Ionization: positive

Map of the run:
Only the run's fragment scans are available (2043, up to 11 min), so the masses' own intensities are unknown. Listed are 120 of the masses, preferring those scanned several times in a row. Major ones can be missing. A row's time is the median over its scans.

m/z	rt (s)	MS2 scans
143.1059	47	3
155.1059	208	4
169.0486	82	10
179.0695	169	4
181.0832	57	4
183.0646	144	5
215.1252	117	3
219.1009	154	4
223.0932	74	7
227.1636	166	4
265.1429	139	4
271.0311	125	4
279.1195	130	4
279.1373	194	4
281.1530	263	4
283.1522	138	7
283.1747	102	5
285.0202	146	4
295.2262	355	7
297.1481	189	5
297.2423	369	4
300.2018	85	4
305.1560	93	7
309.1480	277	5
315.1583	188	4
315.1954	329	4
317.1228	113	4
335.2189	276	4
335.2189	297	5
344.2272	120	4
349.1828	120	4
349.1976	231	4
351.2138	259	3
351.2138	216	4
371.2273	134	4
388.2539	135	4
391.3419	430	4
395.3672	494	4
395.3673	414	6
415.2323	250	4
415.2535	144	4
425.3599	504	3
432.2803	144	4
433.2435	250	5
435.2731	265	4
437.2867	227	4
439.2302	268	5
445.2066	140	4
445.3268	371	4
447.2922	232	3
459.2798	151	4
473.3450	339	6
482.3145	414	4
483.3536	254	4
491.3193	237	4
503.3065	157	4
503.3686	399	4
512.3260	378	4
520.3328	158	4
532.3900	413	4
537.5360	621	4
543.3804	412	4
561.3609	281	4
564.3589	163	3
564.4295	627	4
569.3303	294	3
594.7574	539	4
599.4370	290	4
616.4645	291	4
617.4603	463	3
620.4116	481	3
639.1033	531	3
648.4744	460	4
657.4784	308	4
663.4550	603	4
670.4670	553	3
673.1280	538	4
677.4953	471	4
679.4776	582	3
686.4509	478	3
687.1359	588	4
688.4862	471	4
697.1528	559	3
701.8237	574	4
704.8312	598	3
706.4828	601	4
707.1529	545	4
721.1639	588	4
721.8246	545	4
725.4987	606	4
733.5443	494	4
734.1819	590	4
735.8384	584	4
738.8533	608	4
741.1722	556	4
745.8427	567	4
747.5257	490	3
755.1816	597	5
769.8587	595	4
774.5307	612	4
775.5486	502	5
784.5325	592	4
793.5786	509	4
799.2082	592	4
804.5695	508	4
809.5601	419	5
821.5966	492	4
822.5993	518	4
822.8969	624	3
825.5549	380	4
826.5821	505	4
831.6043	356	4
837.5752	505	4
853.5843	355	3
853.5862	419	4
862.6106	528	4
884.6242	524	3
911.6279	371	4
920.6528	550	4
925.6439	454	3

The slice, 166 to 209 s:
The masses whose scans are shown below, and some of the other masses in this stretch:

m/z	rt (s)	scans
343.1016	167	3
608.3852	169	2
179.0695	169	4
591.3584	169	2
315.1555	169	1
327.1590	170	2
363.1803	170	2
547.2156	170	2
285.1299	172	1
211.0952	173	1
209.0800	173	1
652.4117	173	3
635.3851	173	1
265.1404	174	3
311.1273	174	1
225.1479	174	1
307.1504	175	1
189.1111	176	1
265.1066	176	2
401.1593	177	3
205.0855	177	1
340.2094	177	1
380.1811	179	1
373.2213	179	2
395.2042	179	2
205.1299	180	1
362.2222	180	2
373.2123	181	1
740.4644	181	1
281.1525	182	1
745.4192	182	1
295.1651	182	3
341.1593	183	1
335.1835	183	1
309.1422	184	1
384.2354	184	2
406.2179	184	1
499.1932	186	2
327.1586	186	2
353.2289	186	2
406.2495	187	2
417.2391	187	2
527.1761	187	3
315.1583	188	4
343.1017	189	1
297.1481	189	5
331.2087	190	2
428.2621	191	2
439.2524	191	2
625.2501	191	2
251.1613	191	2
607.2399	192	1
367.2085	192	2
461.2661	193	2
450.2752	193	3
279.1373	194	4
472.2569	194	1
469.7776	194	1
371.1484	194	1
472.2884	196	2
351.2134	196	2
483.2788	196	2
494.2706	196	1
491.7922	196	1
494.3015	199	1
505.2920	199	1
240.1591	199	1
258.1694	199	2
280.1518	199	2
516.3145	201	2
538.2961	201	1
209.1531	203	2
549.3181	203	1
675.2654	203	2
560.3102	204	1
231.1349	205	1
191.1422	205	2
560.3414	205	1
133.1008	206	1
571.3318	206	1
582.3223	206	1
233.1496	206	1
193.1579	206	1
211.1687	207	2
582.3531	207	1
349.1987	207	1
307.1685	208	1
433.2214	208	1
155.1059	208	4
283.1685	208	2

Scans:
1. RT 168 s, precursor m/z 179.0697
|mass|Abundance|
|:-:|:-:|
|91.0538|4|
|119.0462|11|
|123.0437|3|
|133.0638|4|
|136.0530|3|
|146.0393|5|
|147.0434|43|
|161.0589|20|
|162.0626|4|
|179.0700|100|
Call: Tentatively Coniferyl aldehyde, COc1cc(C=CC=O)ccc1O (C10H10O3, [M+H]+). A better scan would help confirm this.
Peaks:
179.0700: C10H11O3+ precursor
161.0589: C10H9O2+ (loss of H2O)
147.0434: C9H7O2+ (loss of CH4O)
133.0638: C9H9O+ (loss of CH2O2)
123.0437: C7H7O2+ (loss of C3H4O)
91.0538: C7H7+ (loss of C3H4O3)
Candidates for C10H10O3 [M+H]+, with the chance of each:
Coniferyl aldehyde, COc1cc(C=CC=O)ccc1O, p=66%
3-(3-hydroxy-4-methoxyphenyl)prop-2-enal, COc1ccc(C=CC=O)cc1O, p=4%
not listed, p=30%

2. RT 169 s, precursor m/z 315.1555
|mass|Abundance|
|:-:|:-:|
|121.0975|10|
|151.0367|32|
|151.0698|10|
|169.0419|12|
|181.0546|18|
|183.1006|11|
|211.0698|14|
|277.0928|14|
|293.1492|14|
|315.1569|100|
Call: Best ion formula, uncertain: C17H24NaO4+. A better scan would help confirm this.

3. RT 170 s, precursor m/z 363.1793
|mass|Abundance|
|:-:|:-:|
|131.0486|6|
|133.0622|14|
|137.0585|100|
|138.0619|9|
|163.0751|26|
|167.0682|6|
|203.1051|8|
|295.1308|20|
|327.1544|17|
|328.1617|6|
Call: [M+H]+ of C20H26O6; a weak lead is Secoisolariciresinol, COc1cc(CC(CO)C(CO)Cc2ccc(O)c(OC)c2)ccc1O or something close to it. A better scan would help confirm this.
Peaks:
295.1308: C19H19O3+
203.1051: C13H15O2+
163.0751: C10H11O2+
137.0585: C8H9O2+
131.0486: C9H7O+
Candidates for C20H26O6 [M+H]+, with the chance of each:
Secoisolariciresinol, COc1cc(CC(CO)C(CO)Cc2ccc(O)c(OC)c2)ccc1O, p=32%
Tetrahydrodehydrodiconiferyl alcohol, COc1cc(CC(CO)c2cc(CCCO)cc(OC)c2O)ccc1O, p=11%
COc1cc(CC(CO)C(CO)Cc2ccc(O)c(CO)c2)ccc1O, p=6%
not listed, p=51%

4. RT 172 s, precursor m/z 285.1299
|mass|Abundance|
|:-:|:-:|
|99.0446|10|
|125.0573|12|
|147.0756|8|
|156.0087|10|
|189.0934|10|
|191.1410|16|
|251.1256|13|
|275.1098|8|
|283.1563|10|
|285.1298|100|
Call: Best ion formula, uncertain: C12H22NaO6+. Another ion of the same compound would help confirm this.

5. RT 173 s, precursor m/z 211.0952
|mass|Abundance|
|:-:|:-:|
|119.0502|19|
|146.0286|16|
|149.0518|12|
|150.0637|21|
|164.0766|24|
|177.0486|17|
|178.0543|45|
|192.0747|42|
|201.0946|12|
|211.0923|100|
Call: Best ion formula, uncertain: C9H16NaO4+. A better scan would help confirm this.

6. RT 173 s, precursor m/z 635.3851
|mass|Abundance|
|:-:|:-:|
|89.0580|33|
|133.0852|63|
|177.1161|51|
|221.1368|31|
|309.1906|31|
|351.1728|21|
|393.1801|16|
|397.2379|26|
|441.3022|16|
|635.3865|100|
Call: Best ion formula, uncertain: C28H59O15+. A better scan would help confirm this.

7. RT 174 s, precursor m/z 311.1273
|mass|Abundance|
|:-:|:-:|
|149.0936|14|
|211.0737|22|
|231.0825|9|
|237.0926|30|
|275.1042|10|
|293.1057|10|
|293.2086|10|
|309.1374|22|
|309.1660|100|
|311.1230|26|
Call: The ion is C19H19O4+. A better scan would help confirm this. Some main peaks are unassigned, so the spectrum may be mixed.

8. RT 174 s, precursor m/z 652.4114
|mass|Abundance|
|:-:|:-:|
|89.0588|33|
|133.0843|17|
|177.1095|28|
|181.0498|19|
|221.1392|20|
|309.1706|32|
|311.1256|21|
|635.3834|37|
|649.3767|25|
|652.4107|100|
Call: Best ion formula, uncertain: C28H62NO15+.

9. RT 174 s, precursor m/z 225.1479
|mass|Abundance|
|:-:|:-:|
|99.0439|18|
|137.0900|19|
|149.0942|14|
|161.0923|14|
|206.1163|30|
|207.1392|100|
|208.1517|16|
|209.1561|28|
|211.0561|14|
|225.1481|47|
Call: The ion is C13H21O3+. A better scan would help confirm this.

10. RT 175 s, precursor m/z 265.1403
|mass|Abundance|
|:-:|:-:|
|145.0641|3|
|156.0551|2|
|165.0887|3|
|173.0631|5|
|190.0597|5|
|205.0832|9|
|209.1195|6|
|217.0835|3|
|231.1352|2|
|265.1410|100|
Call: Best ion formula, uncertain: C13H22NaO4+. A better scan would help confirm this.

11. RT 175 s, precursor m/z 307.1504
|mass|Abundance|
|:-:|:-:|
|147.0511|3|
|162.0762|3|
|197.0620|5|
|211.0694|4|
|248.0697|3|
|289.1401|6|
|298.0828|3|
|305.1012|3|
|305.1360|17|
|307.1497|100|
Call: Best ion formula, uncertain: C15H24NaO5+. A better scan would help confirm this.

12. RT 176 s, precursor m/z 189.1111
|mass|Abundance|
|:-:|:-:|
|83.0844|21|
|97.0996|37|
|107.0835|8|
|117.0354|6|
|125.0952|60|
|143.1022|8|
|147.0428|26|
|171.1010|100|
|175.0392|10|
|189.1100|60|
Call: Losses from the precursor: H2O to 171.1010, CH2O2 + H2O to 125.0952. Low-mass fragments fit 171.1010 C9H15O3+.

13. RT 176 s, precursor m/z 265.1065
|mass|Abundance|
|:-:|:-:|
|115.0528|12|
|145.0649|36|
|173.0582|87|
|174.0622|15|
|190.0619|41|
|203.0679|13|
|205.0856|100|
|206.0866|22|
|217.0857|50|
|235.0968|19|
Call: The ion is C14H17O5+. A better scan would help confirm this.
Peaks:
235.0968: C13H15O4+ (loss of CH2O)
217.0857: C13H13O3+ (loss of CH4O2)
205.0856: C12H13O3+ (loss of C2H4O2)
190.0619: C11H10O3+•
173.0582: C11H9O2+ (loss of C3H8O3)
145.0649: C10H9O+

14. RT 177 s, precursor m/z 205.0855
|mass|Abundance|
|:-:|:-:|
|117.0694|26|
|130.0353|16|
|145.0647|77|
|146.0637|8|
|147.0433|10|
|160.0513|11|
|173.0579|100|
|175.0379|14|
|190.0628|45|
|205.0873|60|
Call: Losses from the precursor: CH4O to 173.0579, C2H4O2 to 145.0647. Low-mass fragments fit 117.0694 C9H9+.

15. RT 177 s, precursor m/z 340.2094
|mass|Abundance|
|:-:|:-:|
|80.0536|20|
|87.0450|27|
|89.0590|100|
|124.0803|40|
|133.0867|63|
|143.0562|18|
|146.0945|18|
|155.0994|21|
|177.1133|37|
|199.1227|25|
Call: Low-mass fragments fit 89.0590 C4H9O2+. Commonly read as 89.0590 (polyethylene glycol unit), though other structures fit.

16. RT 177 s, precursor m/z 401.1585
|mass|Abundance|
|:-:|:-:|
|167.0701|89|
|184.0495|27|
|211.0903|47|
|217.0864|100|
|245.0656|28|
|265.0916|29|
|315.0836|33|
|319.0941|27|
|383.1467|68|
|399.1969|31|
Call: The ion is C22H25O7+.

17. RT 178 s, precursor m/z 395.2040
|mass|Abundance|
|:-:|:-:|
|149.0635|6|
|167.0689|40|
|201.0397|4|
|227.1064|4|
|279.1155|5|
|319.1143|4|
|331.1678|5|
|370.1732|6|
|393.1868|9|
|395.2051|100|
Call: Likely formula C19H32O7 ([M+Na]+, ion C19H32NaO7+). Another ion of the same compound would help confirm this.
Peaks:
395.2051: C19H32NaO7+ precursor
167.0689: C9H11O3+

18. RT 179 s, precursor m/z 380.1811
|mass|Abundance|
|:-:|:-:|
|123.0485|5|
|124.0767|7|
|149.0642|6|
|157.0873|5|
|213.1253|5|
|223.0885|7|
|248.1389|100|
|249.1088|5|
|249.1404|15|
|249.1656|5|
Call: Best ion formula, uncertain: C18H26N3O6+. A better scan would help confirm this.
Peaks:
248.1389: C13H18N3O2+

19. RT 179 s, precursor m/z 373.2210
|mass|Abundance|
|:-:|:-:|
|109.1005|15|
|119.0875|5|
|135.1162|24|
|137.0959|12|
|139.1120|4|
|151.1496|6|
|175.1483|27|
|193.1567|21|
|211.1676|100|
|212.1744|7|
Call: Elutes with scan 17, and together they fit one molecule, C19H32O7, as [M+Na]+ there and [M+H]+ here. [M+H]+ of C19H32O7; a weak lead is CC1=C(CCC(C)OC2OC(CO)C(O)C(O)C2O)C(C)(C)CC(=O)C1 or something close to it. Class: Fatty Acyls.
Peaks:
211.1676: C13H23O2+
175.1483: C13H19+
139.1120: C9H15O+
137.0959: C9H13O+
135.1162: C10H15+
109.1005: C8H13+

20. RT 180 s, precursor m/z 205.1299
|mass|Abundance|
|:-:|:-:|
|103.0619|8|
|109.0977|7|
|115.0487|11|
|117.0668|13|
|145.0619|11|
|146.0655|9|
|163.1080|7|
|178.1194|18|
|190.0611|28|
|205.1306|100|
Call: Best ion formula, uncertain: C10H18N2NaO+. A better scan would help confirm this.

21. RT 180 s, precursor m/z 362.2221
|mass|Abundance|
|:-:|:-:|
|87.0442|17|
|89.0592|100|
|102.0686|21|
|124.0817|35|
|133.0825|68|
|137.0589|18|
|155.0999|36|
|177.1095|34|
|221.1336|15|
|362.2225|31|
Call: Low-mass fragments fit 89.0592 C4H9O2+, 87.0442 C4H7O2+. Commonly read as 89.0592 (polyethylene glycol unit), though other structures fit.

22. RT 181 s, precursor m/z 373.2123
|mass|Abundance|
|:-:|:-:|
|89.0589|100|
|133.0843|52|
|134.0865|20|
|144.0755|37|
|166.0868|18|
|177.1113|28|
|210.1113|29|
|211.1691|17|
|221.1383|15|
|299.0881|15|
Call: Best ion formula, uncertain: C21H29N2O4+.

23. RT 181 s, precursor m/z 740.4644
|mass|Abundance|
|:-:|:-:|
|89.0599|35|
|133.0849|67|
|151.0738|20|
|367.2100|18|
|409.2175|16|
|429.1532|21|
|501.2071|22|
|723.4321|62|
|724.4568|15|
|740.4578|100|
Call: Best ion formula, uncertain: C32H70NO17+. A better scan would help confirm this.

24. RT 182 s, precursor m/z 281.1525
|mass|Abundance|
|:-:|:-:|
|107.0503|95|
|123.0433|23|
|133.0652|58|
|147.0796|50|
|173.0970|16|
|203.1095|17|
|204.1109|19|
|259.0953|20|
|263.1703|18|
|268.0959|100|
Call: No confident match or formula.

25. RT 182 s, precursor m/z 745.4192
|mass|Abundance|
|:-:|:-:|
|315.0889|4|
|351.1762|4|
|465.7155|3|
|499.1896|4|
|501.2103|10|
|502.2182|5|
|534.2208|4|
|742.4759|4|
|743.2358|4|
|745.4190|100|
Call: Best ion formula, uncertain: C32H66NaO17+. A better scan would help confirm this.

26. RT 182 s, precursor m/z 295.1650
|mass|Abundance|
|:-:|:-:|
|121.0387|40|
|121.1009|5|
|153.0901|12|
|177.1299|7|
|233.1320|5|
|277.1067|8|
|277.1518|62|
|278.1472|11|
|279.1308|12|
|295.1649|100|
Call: Best ion formula, uncertain: C15H23N2O4+.

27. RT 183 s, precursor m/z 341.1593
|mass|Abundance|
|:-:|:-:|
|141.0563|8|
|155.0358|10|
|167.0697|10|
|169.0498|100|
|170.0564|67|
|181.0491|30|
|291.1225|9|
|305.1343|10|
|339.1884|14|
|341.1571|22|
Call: Likely formula C17H24O7 ([M+H]+, ion C17H25O7+). A better scan would help confirm this.
Peaks:
341.1571: C17H25O7+ precursor
291.1225: C16H19O5+
181.0491: C9H9O4+
170.0564: C8H10O4+•
169.0498: C8H9O4+
167.0697: C9H11O3+

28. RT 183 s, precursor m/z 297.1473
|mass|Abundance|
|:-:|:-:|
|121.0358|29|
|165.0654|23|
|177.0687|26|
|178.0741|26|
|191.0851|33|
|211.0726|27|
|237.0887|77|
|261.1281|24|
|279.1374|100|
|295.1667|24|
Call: The ion is C19H21O3+. A better scan would help confirm this. Some main peaks are unassigned, so the spectrum may be mixed.

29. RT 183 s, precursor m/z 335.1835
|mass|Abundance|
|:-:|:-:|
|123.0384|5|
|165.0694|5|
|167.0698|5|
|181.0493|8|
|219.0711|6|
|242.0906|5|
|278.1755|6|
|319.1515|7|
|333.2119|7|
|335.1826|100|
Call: Best ion formula, uncertain: C17H28NaO5+. A better scan would help confirm this.

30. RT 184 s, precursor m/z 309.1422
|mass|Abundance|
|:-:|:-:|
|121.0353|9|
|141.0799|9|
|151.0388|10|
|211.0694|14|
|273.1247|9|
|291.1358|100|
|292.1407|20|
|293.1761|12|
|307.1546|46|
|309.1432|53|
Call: No annotation.

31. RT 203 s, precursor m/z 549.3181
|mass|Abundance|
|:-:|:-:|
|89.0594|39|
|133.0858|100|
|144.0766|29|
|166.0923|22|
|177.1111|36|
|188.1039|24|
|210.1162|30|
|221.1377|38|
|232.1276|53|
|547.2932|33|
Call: Low-mass fragments fit 133.0858 C6H13O3+, 89.0594 C4H9O2+. Commonly read as 133.0858 (polyethylene glycol unit), 89.0594 (polyethylene glycol unit), though other structures fit.

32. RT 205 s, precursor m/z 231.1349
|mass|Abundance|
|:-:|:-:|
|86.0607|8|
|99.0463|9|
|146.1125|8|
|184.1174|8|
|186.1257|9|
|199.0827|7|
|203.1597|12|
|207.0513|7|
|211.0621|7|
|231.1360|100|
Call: The ion is C13H20NaO2+. Another ion of the same compound would help confirm this.

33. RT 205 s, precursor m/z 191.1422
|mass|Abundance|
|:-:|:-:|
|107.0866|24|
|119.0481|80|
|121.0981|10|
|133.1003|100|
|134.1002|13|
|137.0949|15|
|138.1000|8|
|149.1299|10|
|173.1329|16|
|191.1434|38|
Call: The ion is C13H19O+. A better scan would help confirm this.
Peaks:
191.1434: C13H19O+ precursor
137.0949: C9H13O+ (loss of C4H6)
133.1003: C10H13+ (loss of C3H6O)
119.0481: C8H7O+ (loss of C5H12)
Candidates for C13H18O [M+H]+, with the chance of each:
4-(2,4,4-trimethylcyclohexa-1,5-dien-1-yl)but-3-en-2-one, CC(=O)C=CC1=C(C)CC(C)(C)C=C1, p=5%
4-(2,6,6-trimethylcyclohex-2-en-1-ylidene)but-3-en-2-one, CC(=O)C=C=C1C(C)=CCCC1(C)C, p=4%
4-(4,6,6-trimethylcyclohexa-1,3-dien-1-yl)but-3-en-2-one, CC(=O)C=CC1=CC=C(C)CC1(C)C, p=3%
not listed, p=88%

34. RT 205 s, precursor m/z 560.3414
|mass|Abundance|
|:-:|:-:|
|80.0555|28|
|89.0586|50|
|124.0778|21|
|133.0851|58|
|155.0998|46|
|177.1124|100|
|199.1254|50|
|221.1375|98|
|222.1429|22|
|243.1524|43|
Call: Best ion formula, uncertain: C28H50NO10+. A better scan would help confirm this.

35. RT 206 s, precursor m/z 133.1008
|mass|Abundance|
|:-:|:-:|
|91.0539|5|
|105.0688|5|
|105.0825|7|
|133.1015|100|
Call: The ion is C10H13+.
Peaks:
133.1015: C10H13+ precursor
105.0688: C8H9+ (loss of C2H4)
91.0539: C7H7+ (loss of C3H6)

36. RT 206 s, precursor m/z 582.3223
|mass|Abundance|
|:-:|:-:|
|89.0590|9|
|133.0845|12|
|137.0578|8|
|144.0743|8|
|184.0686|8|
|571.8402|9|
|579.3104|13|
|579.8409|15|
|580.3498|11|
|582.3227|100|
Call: Best ion formula, uncertain: C28H49NNaO10+. Another ion of the same compound would help confirm this.

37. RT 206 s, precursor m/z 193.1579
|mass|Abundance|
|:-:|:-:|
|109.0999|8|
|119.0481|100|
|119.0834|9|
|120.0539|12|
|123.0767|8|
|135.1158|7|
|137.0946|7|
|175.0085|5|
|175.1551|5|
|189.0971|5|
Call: The ion is C13H21O+. A better scan would help confirm this.

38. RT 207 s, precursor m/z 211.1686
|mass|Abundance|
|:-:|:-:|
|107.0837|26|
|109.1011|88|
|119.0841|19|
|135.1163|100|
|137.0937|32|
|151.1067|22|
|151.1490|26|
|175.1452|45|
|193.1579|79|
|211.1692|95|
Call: Likely formula C13H22O2 ([M+H]+, ion C13H23O2+). A better scan would help confirm this.
Peaks:
211.1692: C13H23O2+ precursor
193.1579: C13H21O+ (loss of H2O)
135.1163: C10H15+ (loss of C3H8O2)
109.1011: C8H13+

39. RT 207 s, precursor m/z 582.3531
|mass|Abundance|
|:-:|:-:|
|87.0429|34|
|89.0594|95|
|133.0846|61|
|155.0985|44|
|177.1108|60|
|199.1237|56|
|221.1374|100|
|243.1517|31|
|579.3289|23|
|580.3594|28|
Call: Low-mass fragments fit 89.0594 C4H9O2+. Commonly read as 89.0594 (polyethylene glycol unit), though other structures fit.

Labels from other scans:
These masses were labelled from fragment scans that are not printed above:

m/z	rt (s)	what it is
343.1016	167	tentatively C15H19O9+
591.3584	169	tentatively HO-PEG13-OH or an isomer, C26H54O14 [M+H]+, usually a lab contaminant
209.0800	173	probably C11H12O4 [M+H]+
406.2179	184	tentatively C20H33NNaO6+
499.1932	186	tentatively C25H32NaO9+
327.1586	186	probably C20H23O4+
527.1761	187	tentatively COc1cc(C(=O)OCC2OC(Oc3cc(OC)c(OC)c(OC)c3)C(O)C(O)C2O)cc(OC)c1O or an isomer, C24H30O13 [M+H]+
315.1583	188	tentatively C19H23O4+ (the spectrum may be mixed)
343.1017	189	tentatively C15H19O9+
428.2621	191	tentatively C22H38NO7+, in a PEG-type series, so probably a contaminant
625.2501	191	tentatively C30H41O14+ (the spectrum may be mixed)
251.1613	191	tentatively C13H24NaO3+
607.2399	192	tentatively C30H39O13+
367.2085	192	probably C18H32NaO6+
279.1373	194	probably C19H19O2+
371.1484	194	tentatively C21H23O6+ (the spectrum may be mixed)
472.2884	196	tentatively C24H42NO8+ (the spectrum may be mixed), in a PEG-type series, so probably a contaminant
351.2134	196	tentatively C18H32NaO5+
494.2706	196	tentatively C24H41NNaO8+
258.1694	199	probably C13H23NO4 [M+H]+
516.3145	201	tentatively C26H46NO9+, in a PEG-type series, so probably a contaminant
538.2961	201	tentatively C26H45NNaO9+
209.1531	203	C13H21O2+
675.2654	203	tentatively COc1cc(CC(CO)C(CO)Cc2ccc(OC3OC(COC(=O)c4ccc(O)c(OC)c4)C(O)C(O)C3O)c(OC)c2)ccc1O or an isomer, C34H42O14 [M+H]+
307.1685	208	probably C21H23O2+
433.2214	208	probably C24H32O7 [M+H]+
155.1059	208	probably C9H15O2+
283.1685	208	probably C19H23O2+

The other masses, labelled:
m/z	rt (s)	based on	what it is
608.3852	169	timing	probably [M+NH4]+ of the molecule that gives 591.3584 (tentatively HO-PEG13-OH or an isomer), usually a lab contaminant
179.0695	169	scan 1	tentatively Coniferyl aldehyde, C10H10O3 [M+H]+
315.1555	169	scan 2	tentatively C17H24NaO4+
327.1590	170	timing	probably [M+H-2H2O]+ of the molecule that gives 363.1803 (tentatively Secoisolariciresinol or an isomer)
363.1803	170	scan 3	tentatively Secoisolariciresinol or an isomer, C20H26O6 [M+H]+
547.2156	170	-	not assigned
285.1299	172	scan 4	tentatively C12H22NaO6+
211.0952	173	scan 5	tentatively C9H16NaO4+
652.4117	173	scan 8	tentatively C28H62NO15+
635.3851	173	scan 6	tentatively C28H59O15+, in a PEG-type series, so probably a contaminant
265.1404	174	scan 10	tentatively C13H22NaO4+
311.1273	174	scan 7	probably C19H19O4+ (the spectrum may be mixed)
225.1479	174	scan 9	probably C13H21O3+
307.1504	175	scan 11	tentatively C15H24NaO5+
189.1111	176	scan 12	not assigned
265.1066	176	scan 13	probably C14H17O5+
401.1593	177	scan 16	probably C22H25O7+
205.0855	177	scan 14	not assigned
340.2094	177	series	likely an ethoxylated polymer, one of a series 44.026 Da apart in neutral mass
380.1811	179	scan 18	tentatively C18H26N3O6+
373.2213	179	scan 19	tentatively CC1=C(CCC(C)OC2OC(CO)C(O)C(O)C2O)C(C)(C)CC(=O)C1 or an isomer, C19H32O7 [M+H]+
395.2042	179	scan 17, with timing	probably [M+Na]+ of the molecule that gives 373.2213 (C19H32O7)
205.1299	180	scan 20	tentatively C10H18N2NaO+
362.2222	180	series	likely an ethoxylated polymer, one of a series 44.026 Da apart in neutral mass
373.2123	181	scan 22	tentatively C21H29N2O4+
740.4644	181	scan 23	tentatively C32H70NO17+
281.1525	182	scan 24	not assigned
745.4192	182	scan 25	tentatively C32H66NaO17+
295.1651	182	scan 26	tentatively C15H23N2O4+
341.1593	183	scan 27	probably C17H24O7 [M+H]+
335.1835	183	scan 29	tentatively C17H28NaO5+
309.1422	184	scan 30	not assigned
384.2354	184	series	likely an ethoxylated polymer, one of a series 44.026 Da apart in neutral mass
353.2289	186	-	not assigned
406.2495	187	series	likely an ethoxylated polymer, one of a series 44.026 Da apart in neutral mass
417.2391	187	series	likely an ethoxylated polymer, one of a series 44.026 Da apart in neutral mass
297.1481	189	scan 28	probably C19H21O3+ (the spectrum may be mixed)
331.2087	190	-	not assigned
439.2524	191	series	likely an ethoxylated polymer, one of a series 44.026 Da apart in neutral mass
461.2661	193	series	likely an ethoxylated polymer, one of a series 44.026 Da apart in neutral mass
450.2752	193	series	likely an ethoxylated polymer, one of a series 44.026 Da apart in neutral mass
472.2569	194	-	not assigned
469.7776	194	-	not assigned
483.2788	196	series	likely an ethoxylated polymer, one of a series 44.026 Da apart in neutral mass
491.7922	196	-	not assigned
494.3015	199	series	likely an ethoxylated polymer, one of a series 44.026 Da apart in neutral mass
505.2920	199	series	likely an ethoxylated polymer, one of a series 44.026 Da apart in neutral mass
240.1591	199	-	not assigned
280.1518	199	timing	probably [M+Na]+ of the molecule that gives 258.1694 (C13H23NO4)
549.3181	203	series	likely an ethoxylated polymer, one of a series 44.026 Da apart in neutral mass
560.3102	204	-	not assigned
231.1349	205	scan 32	probably C13H20NaO2+
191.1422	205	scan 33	probably C13H19O+
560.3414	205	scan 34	tentatively C28H50NO10+, in a PEG-type series, so probably a contaminant
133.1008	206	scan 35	C10H13+
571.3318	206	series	likely an ethoxylated polymer, one of a series 44.026 Da apart in neutral mass
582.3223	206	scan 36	tentatively C28H49NNaO10+
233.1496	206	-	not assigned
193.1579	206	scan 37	probably C13H21O+
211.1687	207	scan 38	probably C13H22O2 [M+H]+
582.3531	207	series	likely an ethoxylated polymer, one of a series 44.026 Da apart in neutral mass
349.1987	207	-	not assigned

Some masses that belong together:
- At 169 s, 2 masses probably come from one molecule, tentatively HO-PEG13-OH or an isomer (C26H54O14), usually a lab contaminant: 591.3584 [M+H]+ and 608.3852 [M+NH4]+.
- At 170 s, 2 masses probably come from one molecule, tentatively Secoisolariciresinol or an isomer (C20H26O6): 363.1803 [M+H]+ and 327.1590 [M+H-2H2O]+.
- At 179 s, 2 masses probably come from one molecule, tentatively CC1=C(CCC(C)OC2OC(CO)C(O)C(O)C2O)C(C)(C)CC(=O)C1 or an isomer (C19H32O7): 373.2213 [M+H]+ and 395.2042 [M+Na]+.
- At 199 s, 2 masses probably come from one molecule, C13H23NO4: 258.1694 [M+H]+ and 280.1518 [M+Na]+.